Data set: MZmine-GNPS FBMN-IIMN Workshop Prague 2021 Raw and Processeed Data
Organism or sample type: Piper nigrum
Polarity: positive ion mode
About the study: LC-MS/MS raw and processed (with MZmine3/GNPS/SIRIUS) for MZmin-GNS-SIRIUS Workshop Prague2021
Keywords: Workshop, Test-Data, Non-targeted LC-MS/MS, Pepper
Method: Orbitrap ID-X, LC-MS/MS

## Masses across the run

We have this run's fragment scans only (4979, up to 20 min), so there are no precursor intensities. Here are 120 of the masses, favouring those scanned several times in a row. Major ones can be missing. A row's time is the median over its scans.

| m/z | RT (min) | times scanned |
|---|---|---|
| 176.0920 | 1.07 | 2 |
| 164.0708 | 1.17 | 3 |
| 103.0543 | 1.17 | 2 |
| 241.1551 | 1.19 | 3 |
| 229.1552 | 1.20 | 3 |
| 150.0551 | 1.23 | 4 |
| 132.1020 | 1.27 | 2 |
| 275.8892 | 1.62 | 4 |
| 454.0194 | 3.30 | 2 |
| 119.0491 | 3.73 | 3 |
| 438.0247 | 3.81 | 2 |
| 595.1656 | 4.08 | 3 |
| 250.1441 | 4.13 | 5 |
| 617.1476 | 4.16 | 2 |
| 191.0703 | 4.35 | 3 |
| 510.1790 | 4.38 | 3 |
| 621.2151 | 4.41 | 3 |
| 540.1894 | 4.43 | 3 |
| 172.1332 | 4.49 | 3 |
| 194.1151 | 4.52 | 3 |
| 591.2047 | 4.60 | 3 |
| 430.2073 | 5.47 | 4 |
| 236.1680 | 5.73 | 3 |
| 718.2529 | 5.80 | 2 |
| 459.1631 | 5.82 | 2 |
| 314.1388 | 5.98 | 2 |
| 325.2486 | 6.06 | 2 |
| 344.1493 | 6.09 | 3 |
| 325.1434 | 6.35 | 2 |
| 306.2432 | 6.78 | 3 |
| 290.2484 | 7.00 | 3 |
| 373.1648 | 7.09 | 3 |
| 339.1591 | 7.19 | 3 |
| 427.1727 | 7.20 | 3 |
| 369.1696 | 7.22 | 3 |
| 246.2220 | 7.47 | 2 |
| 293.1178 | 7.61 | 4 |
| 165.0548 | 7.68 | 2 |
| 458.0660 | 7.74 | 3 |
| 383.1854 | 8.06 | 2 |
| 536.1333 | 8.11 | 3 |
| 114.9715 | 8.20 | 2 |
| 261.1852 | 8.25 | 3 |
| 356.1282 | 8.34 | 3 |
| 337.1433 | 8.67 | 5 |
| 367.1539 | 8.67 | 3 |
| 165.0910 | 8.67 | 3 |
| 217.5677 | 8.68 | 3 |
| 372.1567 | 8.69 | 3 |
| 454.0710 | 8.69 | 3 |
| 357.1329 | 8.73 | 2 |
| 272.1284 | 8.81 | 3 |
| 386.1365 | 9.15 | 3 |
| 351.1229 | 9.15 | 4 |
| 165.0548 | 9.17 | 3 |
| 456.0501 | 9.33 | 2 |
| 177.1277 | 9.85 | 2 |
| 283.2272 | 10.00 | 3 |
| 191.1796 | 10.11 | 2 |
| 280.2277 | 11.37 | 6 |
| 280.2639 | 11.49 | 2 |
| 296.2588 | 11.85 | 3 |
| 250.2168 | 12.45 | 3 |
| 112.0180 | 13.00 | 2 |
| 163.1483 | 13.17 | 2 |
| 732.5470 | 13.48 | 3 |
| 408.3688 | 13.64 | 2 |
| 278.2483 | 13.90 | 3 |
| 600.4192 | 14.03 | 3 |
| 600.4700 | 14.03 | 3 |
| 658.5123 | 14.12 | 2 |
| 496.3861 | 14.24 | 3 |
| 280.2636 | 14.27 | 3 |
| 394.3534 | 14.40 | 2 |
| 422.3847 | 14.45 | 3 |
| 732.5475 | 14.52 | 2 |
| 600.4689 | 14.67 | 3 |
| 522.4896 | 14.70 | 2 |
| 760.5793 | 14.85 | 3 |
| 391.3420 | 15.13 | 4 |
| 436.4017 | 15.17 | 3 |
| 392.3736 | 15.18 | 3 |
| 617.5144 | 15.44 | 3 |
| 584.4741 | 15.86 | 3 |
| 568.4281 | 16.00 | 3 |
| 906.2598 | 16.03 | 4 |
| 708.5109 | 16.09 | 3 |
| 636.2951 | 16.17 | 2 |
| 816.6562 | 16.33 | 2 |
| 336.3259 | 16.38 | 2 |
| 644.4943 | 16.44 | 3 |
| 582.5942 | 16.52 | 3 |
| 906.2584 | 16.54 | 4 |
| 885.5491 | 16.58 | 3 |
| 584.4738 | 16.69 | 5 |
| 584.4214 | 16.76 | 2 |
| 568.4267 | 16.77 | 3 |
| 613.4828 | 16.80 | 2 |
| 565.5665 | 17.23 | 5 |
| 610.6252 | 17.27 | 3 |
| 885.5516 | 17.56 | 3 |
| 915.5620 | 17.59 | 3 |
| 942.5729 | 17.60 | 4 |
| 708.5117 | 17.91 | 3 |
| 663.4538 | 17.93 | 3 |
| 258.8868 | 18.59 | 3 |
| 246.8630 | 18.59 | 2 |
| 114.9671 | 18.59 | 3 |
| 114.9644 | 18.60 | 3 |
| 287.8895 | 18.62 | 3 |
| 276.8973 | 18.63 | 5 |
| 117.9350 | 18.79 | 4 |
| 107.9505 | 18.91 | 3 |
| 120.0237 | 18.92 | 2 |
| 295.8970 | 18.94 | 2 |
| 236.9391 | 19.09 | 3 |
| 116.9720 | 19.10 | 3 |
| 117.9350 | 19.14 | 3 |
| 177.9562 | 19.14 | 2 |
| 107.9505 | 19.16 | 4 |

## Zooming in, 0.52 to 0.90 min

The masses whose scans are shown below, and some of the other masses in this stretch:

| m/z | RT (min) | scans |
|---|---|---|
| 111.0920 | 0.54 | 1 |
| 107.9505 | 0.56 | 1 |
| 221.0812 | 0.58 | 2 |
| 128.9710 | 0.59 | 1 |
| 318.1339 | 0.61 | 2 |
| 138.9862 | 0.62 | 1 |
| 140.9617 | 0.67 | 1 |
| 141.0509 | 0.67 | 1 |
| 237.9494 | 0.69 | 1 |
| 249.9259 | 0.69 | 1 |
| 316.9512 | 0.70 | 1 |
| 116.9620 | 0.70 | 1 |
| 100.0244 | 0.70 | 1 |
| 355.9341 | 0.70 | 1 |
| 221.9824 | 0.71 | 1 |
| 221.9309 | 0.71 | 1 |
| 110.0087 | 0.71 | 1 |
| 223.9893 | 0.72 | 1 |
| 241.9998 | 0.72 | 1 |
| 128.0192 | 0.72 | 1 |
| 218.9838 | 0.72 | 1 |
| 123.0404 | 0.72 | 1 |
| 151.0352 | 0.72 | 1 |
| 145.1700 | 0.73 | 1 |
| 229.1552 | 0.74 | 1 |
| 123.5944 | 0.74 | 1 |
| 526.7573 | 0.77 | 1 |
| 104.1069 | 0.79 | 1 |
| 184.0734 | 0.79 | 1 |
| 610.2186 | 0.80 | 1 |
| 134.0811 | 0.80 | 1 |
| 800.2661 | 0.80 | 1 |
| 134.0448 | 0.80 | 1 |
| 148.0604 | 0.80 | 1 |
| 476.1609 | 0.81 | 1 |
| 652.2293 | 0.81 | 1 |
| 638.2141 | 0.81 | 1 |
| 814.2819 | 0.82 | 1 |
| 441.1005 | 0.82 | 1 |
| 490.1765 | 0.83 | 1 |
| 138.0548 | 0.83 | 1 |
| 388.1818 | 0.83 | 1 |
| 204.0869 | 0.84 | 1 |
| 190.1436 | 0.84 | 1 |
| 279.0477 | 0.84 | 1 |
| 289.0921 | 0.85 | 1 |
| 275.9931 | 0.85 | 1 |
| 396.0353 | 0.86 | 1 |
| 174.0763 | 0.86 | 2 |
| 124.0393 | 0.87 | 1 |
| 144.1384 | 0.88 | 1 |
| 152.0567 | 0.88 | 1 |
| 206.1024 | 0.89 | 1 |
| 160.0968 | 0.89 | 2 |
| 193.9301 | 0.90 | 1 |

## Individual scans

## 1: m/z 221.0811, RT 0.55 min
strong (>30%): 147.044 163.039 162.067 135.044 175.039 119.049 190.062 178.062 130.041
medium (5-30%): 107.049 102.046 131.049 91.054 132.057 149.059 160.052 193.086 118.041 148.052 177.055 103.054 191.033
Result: Composition C12H13O4+; not identified further. (p = 1.00). Class: Cinnamic acids and derivatives. Possibly formed in the source.
Peaks: 193.086: C11H13O3+ (loss of CO); 191.033: C10H7O4+ (loss of C2H6); 190.062: C11H10O3+•; 178.062: C10H10O3+•; 177.055: C10H9O3+ (loss of C2H4O); 175.039: C10H7O3+ (loss of C2H6O); 163.039: C9H7O3+ (loss of C3H6O); 162.067: C10H10O2+•; 160.052: C10H8O2+•; 149.059: C9H9O2+ (loss of C3H4O2); 148.052: C9H8O2+•; 147.044: C9H7O2+ (loss of C3H6O2); 135.044: C8H7O2+ (loss of C4H6O2); 132.057: C9H8O+•; 131.049: C9H7O+ (loss of C3H6O3); 130.041: C9H6O+•; 119.049: C8H7O+; 118.041: C8H6O+•; 107.049: C7H7O+; 103.054: C8H7+; 102.046: C8H6+•; 91.054: C7H7+

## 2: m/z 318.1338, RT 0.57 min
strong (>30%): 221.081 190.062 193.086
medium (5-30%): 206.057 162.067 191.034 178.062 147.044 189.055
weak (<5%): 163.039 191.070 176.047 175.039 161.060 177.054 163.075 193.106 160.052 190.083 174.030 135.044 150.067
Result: C17H19NO5, seen as [M+H]+. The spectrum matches Piperlongumine, COc1cc(C=CC(=O)N2CCC=CC2=O)cc(OC)c1OC (MSI level 2).
Peaks: 221.081: C12H13O4+ (*C(=O)C=Cc1cc(OC)c(OC)c(OC)c1); 206.057: C11H10O4+•; 193.086: C11H13O3+ (*C=Cc1cc(OC)c(OC)c(OC)c1); 191.070: C11H11O3+; 191.034: C10H7O4+; 190.062: C11H10O3+•; 189.055: C11H9O3+; 178.062: C10H10O3+•; 177.054: C10H9O3+ feruloyl acylium; 175.039: C10H7O3+; 163.075: C10H11O2+; 163.039: C9H7O3+ caffeoyl acylium; 162.067: C10H10O2+•; 161.060: C10H9O2+; 147.044: C9H7O2+ coumaroyl acylium; 135.044: C8H7O2+

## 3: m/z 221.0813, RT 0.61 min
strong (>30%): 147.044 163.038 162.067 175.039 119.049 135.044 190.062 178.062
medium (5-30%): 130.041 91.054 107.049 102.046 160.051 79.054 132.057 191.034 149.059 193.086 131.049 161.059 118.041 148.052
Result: Composition C12H13O4+; not identified further. (p = 1.00). Class: Cinnamic acids and derivatives. Possibly formed in the source.
Peaks: 193.086: C11H13O3+ (loss of CO); 191.034: C10H7O4+ (loss of C2H6); 190.062: C11H10O3+•; 178.062: C10H10O3+•; 175.039: C10H7O3+ (loss of C2H6O); 163.038: C9H7O3+ (loss of C3H6O); 162.067: C10H10O2+•; 161.059: C10H9O2+ (loss of C2H4O2); 160.051: C10H8O2+•; 149.059: C9H9O2+ (loss of C3H4O2); 148.052: C9H8O2+•; 147.044: C9H7O2+ (loss of C3H6O2); 135.044: C8H7O2+ (loss of C4H6O2); 132.057: C9H8O+•; 131.049: C9H7O+ (loss of C3H6O3); 130.041: C9H6O+•; 119.049: C8H7O+; 118.041: C8H6O+•; 107.049: C7H7O+; 102.046: C8H6+•; 91.054: C7H7+; 79.054: C6H7+

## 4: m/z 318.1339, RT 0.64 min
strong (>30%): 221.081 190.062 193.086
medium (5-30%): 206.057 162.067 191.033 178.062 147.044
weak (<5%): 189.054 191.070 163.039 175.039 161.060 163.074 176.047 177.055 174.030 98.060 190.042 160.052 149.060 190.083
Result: [M+H]+ of Piperlongumine (C17H19NO5); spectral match. COc1cc(C=CC(=O)N2CCC=CC2=O)cc(OC)c1OC.
Peaks: 221.081: C12H13O4+ (*C(=O)C=Cc1cc(OC)c(OC)c(OC)c1); 206.057: C11H10O4+•; 193.086: C11H13O3+ (*C=Cc1cc(OC)c(OC)c(OC)c1); 191.070: C11H11O3+; 191.033: C10H7O4+; 190.062: C11H10O3+•; 189.054: C11H9O3+; 178.062: C10H10O3+•; 177.055: C10H9O3+ feruloyl acylium; 175.039: C10H7O3+; 163.074: C10H11O2+; 163.039: C9H7O3+ caffeoyl acylium; 162.067: C10H10O2+•; 161.060: C10H9O2+; 149.060: C9H9O2+; 147.044: C9H7O2+ coumaroyl acylium; 98.060: C5H8NO+ (*N1CCC=CC1=O)

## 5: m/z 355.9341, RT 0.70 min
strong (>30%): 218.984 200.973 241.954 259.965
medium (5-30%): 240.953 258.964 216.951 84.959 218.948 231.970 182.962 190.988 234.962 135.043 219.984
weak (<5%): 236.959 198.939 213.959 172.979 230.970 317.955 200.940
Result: Likely inorganic or metal-containing ion. (p = 0.65)

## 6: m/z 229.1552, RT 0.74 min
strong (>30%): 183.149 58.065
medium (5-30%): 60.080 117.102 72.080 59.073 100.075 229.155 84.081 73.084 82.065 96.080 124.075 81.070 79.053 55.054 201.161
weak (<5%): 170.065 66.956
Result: Tentative composition C11H21N2O3+. This ion alone may not settle the call. (p = 0.52).
Peaks: 229.155: precursor; 183.149: C10H19N2O+ (loss of CH2O2); 124.075: C7H10NO+; 117.102: C5H13N2O+; 100.075: C5H10NO+; 96.080: C6H10N+; 84.081: C5H10N+; 82.065: C5H8N+; 81.070: C6H9+; 79.053: C6H7+; 72.080: C4H10N+; 60.080: C3H10N+; 58.065: C3H8N+; 55.054: C4H7+

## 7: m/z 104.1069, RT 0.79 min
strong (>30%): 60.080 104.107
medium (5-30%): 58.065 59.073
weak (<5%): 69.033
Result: Choline, C[N+](C)(C)CCO; C5H14NO, [M]+. No standard was run. (p = 0.93). Class: Organonitrogen compounds.
Candidates for C5H14NO [M]+, with the chance of each: Choline, C[N+](C)(C)CCO (93%); other (7%)
Peaks: 104.107: precursor; 60.080: C3H10N+ protonated trimethylamine; 58.065: C3H8N+ dimethyliminium

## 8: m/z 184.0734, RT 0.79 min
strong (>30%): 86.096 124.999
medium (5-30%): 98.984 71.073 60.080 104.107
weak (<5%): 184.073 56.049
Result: C5H15NO4P, seen as [M]+. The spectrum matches Phosphocholine, C[N+](C)(C)CCOP(=O)(O)O (MSI level 2). No standard was run, so an isomer is possible.
Peaks: 184.073: precursor; 124.999: C2H6O4P+ (loss of C3H9N); 104.107: C5H14NO+ choline; 98.984: H4O4P+ (loss of C5H11N); 86.096: C5H12N+ (loss of H3PO4); 60.080: C3H10N+ protonated trimethylamine; 56.049: C3H6N+

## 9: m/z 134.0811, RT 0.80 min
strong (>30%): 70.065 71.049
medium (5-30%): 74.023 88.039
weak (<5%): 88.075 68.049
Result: Composition C5H12NO3+; not identified further. (p = 1.00). Class: Carboxylic acids and derivatives.
Peaks: 88.039: C3H6NO2+ (loss of C2H6O); 74.023: C2H4NO2+ (loss of C3H8O); 71.049: C4H7O+ (loss of CH5NO2); 70.065: C4H8N+ (loss of CH2O2 + H2O)

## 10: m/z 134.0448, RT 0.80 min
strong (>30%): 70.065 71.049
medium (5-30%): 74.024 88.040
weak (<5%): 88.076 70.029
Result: Composition C4H8NO4+; not identified further.

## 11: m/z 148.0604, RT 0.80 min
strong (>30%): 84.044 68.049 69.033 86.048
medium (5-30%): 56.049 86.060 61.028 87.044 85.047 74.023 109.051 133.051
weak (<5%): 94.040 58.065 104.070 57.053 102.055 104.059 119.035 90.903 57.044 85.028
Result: Composition C5H10NO4+; not identified further. (p = 0.99).
Peaks: 87.044: C4H7O2+ (loss of CH3NO2); 86.060: C4H8NO+ (loss of CH2O3); 84.044: C4H6NO+ (loss of CH2O2 + H2O); 74.023: C2H4NO2+ (loss of C3H6O2); 69.033: C4H5O+ (loss of CH5NO3); 68.049: C4H6N+ (loss of CH4O4); 61.028: C2H5O2+ (loss of C3H5NO2); 56.049: C3H6N+ (loss of C2H4O4)

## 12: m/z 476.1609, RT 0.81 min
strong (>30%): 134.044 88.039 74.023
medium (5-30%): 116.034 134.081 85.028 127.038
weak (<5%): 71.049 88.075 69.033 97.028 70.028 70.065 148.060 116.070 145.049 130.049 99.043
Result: Low-mass fragments fit 134.081 C5H12NO3+, 127.038 C6H7O3+, 116.034 C4H6NO3+, 88.039 C3H6NO2+, 85.028 C4H5O2+, 74.023 C2H4NO2+. Formula candidates: C29H22N3O4+, score 0.14.

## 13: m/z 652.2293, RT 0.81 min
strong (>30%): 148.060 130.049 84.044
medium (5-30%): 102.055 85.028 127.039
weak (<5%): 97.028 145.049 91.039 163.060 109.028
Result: Low-mass fragments fit 148.060 C5H10NO4+, 130.049 C5H8NO3+, 127.039 C6H7O3+, 102.055 C4H8NO2+, 85.028 C4H5O2+, 84.044 C4H6NO+.

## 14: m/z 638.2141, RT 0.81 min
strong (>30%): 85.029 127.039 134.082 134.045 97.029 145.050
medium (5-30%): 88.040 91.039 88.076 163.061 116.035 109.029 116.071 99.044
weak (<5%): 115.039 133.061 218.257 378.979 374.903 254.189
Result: Tentative composition C22H40NO20+. (p = 0.58).
Peaks: 127.039: C6H7O3+; 109.029: C6H5O2+; 99.044: C5H7O2+; 97.029: C5H5O2+; 91.039: C3H7O3+; 85.029: C4H5O2+

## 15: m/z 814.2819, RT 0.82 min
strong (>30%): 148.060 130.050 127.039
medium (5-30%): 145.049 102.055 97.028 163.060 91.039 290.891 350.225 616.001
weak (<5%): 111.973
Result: Low-mass fragments fit 163.060 C6H11O5+, 148.060 C5H10NO4+, 145.049 C6H9O4+, 130.050 C5H8NO3+, 127.039 C6H7O3+, 102.055 C4H8NO2+, 97.028 C5H5O2+, 91.039 C3H7O3+.

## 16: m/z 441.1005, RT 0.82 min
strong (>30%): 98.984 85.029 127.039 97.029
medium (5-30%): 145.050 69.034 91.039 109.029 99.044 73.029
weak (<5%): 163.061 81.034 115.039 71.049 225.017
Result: Ion C12H26O15P+, likely [M+H]+ of C12H25O15P; structure open. (p = 0.86).
Peaks: 127.039: C6H7O3+; 109.029: C6H5O2+; 99.044: C5H7O2+; 98.984: H4O4P+; 97.029: C5H5O2+; 91.039: C3H7O3+; 85.029: C4H5O2+; 73.029: C3H5O2+; 69.034: C4H5O+

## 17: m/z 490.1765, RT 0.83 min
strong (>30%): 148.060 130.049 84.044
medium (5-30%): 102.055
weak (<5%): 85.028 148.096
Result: Probably not a sample metabolite as such: magnesium adduct ion, MgC17H30N4O11+. (p = 0.56)

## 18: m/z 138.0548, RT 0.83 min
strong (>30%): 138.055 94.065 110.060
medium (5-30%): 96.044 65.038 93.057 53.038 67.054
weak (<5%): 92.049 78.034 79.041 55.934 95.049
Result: Composition C7H8NO2+; not identified further. (p = 1.00). Class: Pyridines and derivatives.
Peaks: 138.055: precursor; 110.060: C6H8NO+ (loss of CO); 96.044: C5H6NO+ (loss of C2H2O); 94.065: C6H8N+ (loss of CO2); 92.049: C6H6N+ (loss of CH2O2); 67.054: C5H7+ (loss of C2HNO2); 65.038: C5H5+ (loss of C2H3NO2); 53.038: C4H5+ (loss of C3H3NO2)

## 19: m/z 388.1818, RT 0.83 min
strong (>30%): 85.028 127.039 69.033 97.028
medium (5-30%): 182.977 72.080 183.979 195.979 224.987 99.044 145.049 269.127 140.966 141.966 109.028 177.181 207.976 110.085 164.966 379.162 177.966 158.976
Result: Ion C14H30NO11+, likely [M+NH4]+ of C14H26O11; structure open. (p = 0.87).
Candidates for C14H26O11 [M+NH4]+, with the chance of each: COC1OC(CO)C(OC2(C)OC(CO)C(O)C(O)C2O)C(O)C1O (7%); COC1OC(COC2(C)OC(CO)C(O)C(O)C2O)C(O)C(O)C1O (6%); Cellulose, microcrystalline, COC1OC(CO)C(OC2OC(CO)C(OC)C(O)C2O)C(O)C1O (5%); CCOC1OC(COC2OC(CO)C(O)C(O)C2O)C(O)C(O)C1O (4%); other (78%)
Peaks: 145.049: C6H9O4+; 127.039: C6H7O3+; 109.028: C6H5O2+; 99.044: C5H7O2+; 97.028: C5H5O2+; 85.028: C4H5O2+; 69.033: C4H5O+

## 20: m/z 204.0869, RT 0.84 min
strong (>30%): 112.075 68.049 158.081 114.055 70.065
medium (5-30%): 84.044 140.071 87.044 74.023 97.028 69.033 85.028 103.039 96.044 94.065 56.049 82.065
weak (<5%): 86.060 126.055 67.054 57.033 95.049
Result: Composition C8H14NO5+; not identified further. (p = 1.00).
Peaks: 158.081: C7H12NO3+ (loss of CH2O2); 140.071: C7H10NO2+ (loss of CH2O2 + H2O); 126.055: C6H8NO2+ (loss of C2H6O3); 114.055: C5H8NO2+ (loss of C3H6O3); 112.075: C6H10NO+ (loss of C2H4O4); 103.039: C4H7O3+; 97.028: C5H5O2+; 96.044: C5H6NO+; 94.065: C6H8N+; 87.044: C4H7O2+; 86.060: C4H8NO+; 85.028: C4H5O2+; 84.044: C4H6NO+; 82.065: C5H8N+; 74.023: C2H4NO2+; 70.065: C4H8N+; 69.033: C4H5O+; 68.049: C4H6N+; 67.054: C5H7+; 57.033: C3H5O+; 56.049: C3H6N+

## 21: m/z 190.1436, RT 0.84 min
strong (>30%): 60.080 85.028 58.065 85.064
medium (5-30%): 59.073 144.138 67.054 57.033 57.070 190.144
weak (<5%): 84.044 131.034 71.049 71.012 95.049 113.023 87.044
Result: Ion C9H20NO3+, likely [M+H]+ of C9H19NO3; structure open. (p = 0.83).
Peaks: 190.144: precursor; 144.138: C8H18NO+ (loss of CH2O2); 85.064: C5H9O+; 85.028: C4H5O2+; 67.054: C5H7+; 60.080: C3H10N+; 58.065: C3H8N+; 57.070: C4H9+; 57.033: C3H5O+

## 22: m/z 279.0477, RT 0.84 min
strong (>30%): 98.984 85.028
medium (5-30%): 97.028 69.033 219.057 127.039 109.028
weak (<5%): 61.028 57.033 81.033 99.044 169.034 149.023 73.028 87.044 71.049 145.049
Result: [M+H]+ of C6H15O10P; best candidate, uncertain: O=P(O)(O)OC(O)C(O)C(O)C(O)C(O)CO. (p = 0.54). Class: Organic phosphoric acids and derivatives.
Candidates for C6H15O10P [M+H]+, with the chance of each: O=P(O)(O)OC(O)C(O)C(O)C(O)C(O)CO (54%); other (46%)
Peaks: 127.039: C6H7O3+; 109.028: C6H5O2+; 98.984: H4O4P+; 97.028: C5H5O2+; 85.028: C4H5O2+; 81.033: C5H5O+; 69.033: C4H5O+; 61.028: C2H5O2+; 57.033: C3H5O+

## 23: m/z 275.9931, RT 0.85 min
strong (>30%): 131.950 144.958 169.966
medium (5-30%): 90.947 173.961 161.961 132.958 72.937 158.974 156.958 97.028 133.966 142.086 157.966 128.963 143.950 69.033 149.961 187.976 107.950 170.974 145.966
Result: Likely inorganic or metal-containing ion. (p = 0.80)

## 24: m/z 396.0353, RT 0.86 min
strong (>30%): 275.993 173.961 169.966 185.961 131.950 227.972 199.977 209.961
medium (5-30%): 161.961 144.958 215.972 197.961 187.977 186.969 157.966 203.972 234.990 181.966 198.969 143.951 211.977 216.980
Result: Likely inorganic or metal-containing ion. (p = 0.80)

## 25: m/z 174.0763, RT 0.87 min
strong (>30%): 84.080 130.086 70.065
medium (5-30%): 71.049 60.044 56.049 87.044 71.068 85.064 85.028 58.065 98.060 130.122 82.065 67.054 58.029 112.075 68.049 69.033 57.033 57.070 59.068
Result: Composition C7H12NO4+; not identified further. (p = 0.99).
Peaks: 130.086: C6H12NO2+ (loss of CO2); 112.075: C6H10NO+ (loss of CH2O3); 98.060: C5H8NO+ (loss of C2H4O3); 87.044: C4H7O2+ (loss of C3H5NO2); 85.064: C5H9O+ (loss of C2H3NO3); 85.028: C4H5O2+ (loss of C3H7NO2); 84.080: C5H10N+ (loss of C2H2O4); 82.065: C5H8N+ (loss of C2H4O4); 71.049: C4H7O+; 70.065: C4H8N+; 69.033: C4H5O+; 68.049: C4H6N+; 67.054: C5H7+; 60.044: C2H6NO+; 58.065: C3H8N+; 58.029: C2H4NO+; 57.070: C4H9+; 57.033: C3H5O+; 56.049: C3H6N+

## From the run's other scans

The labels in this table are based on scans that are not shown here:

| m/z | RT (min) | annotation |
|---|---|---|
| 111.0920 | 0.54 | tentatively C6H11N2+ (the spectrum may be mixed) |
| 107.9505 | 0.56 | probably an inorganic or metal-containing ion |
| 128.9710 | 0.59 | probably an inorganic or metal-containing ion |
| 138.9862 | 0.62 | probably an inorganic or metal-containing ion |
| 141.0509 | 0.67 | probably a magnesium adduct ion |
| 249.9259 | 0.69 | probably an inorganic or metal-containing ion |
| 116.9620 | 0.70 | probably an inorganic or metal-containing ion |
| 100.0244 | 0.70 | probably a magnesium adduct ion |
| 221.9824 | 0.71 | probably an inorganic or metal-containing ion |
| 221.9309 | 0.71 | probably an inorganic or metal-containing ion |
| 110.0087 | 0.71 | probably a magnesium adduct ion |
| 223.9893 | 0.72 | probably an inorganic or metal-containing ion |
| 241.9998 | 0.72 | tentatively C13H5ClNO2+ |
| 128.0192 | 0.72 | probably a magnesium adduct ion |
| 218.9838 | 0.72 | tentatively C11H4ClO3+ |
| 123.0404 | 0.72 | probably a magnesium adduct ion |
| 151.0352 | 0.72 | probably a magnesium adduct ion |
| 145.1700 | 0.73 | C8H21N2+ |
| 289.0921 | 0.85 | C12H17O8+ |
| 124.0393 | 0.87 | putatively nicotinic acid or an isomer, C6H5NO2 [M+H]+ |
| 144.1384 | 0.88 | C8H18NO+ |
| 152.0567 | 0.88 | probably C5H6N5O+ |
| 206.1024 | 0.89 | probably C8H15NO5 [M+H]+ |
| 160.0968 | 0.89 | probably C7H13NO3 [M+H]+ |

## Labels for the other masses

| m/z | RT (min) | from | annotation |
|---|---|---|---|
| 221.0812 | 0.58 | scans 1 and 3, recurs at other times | C12H13O4+ (perhaps background, or a peak's tail) |
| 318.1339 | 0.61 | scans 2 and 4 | putatively Piperlongumine, C17H19NO5 [M+H]+ |
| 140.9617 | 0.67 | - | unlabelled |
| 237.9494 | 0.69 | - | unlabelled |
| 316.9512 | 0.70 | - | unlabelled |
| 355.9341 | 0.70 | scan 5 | probably an inorganic or metal-containing ion |
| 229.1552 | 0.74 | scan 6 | tentatively C11H21N2O3+ |
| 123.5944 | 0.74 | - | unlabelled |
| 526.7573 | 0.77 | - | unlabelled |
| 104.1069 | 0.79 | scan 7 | Choline, C5H14NO [M]+ |
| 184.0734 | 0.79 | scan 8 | putatively Phosphocholine, C5H15NO4P [M]+ |
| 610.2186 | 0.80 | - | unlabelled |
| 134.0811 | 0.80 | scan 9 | C5H12NO3+ |
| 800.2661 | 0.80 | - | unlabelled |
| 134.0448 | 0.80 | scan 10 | probably C4H8NO4+ |
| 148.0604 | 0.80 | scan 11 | C5H10NO4+ |
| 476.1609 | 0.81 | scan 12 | unlabelled |
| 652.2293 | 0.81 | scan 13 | unlabelled |
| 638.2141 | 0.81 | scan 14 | tentatively C22H40NO20+ |
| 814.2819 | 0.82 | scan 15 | unlabelled |
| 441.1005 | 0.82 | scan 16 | probably C12H25O15P [M+H]+ |
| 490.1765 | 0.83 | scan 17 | probably a magnesium adduct ion |
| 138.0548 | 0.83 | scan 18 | C7H8NO2+ |
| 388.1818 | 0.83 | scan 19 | probably C14H26O11 [M+NH4]+ |
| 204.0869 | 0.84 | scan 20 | C8H14NO5+ |
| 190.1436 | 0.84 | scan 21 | probably C9H19NO3 [M+H]+ |
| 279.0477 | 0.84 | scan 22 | tentatively O=P(O)(O)OC(O)C(O)C(O)C(O)C(O)CO, C6H15O10P [M+H]+ |
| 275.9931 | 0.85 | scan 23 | probably an inorganic or metal-containing ion |
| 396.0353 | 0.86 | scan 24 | probably an inorganic or metal-containing ion |
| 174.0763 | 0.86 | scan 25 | C7H12NO4+ |
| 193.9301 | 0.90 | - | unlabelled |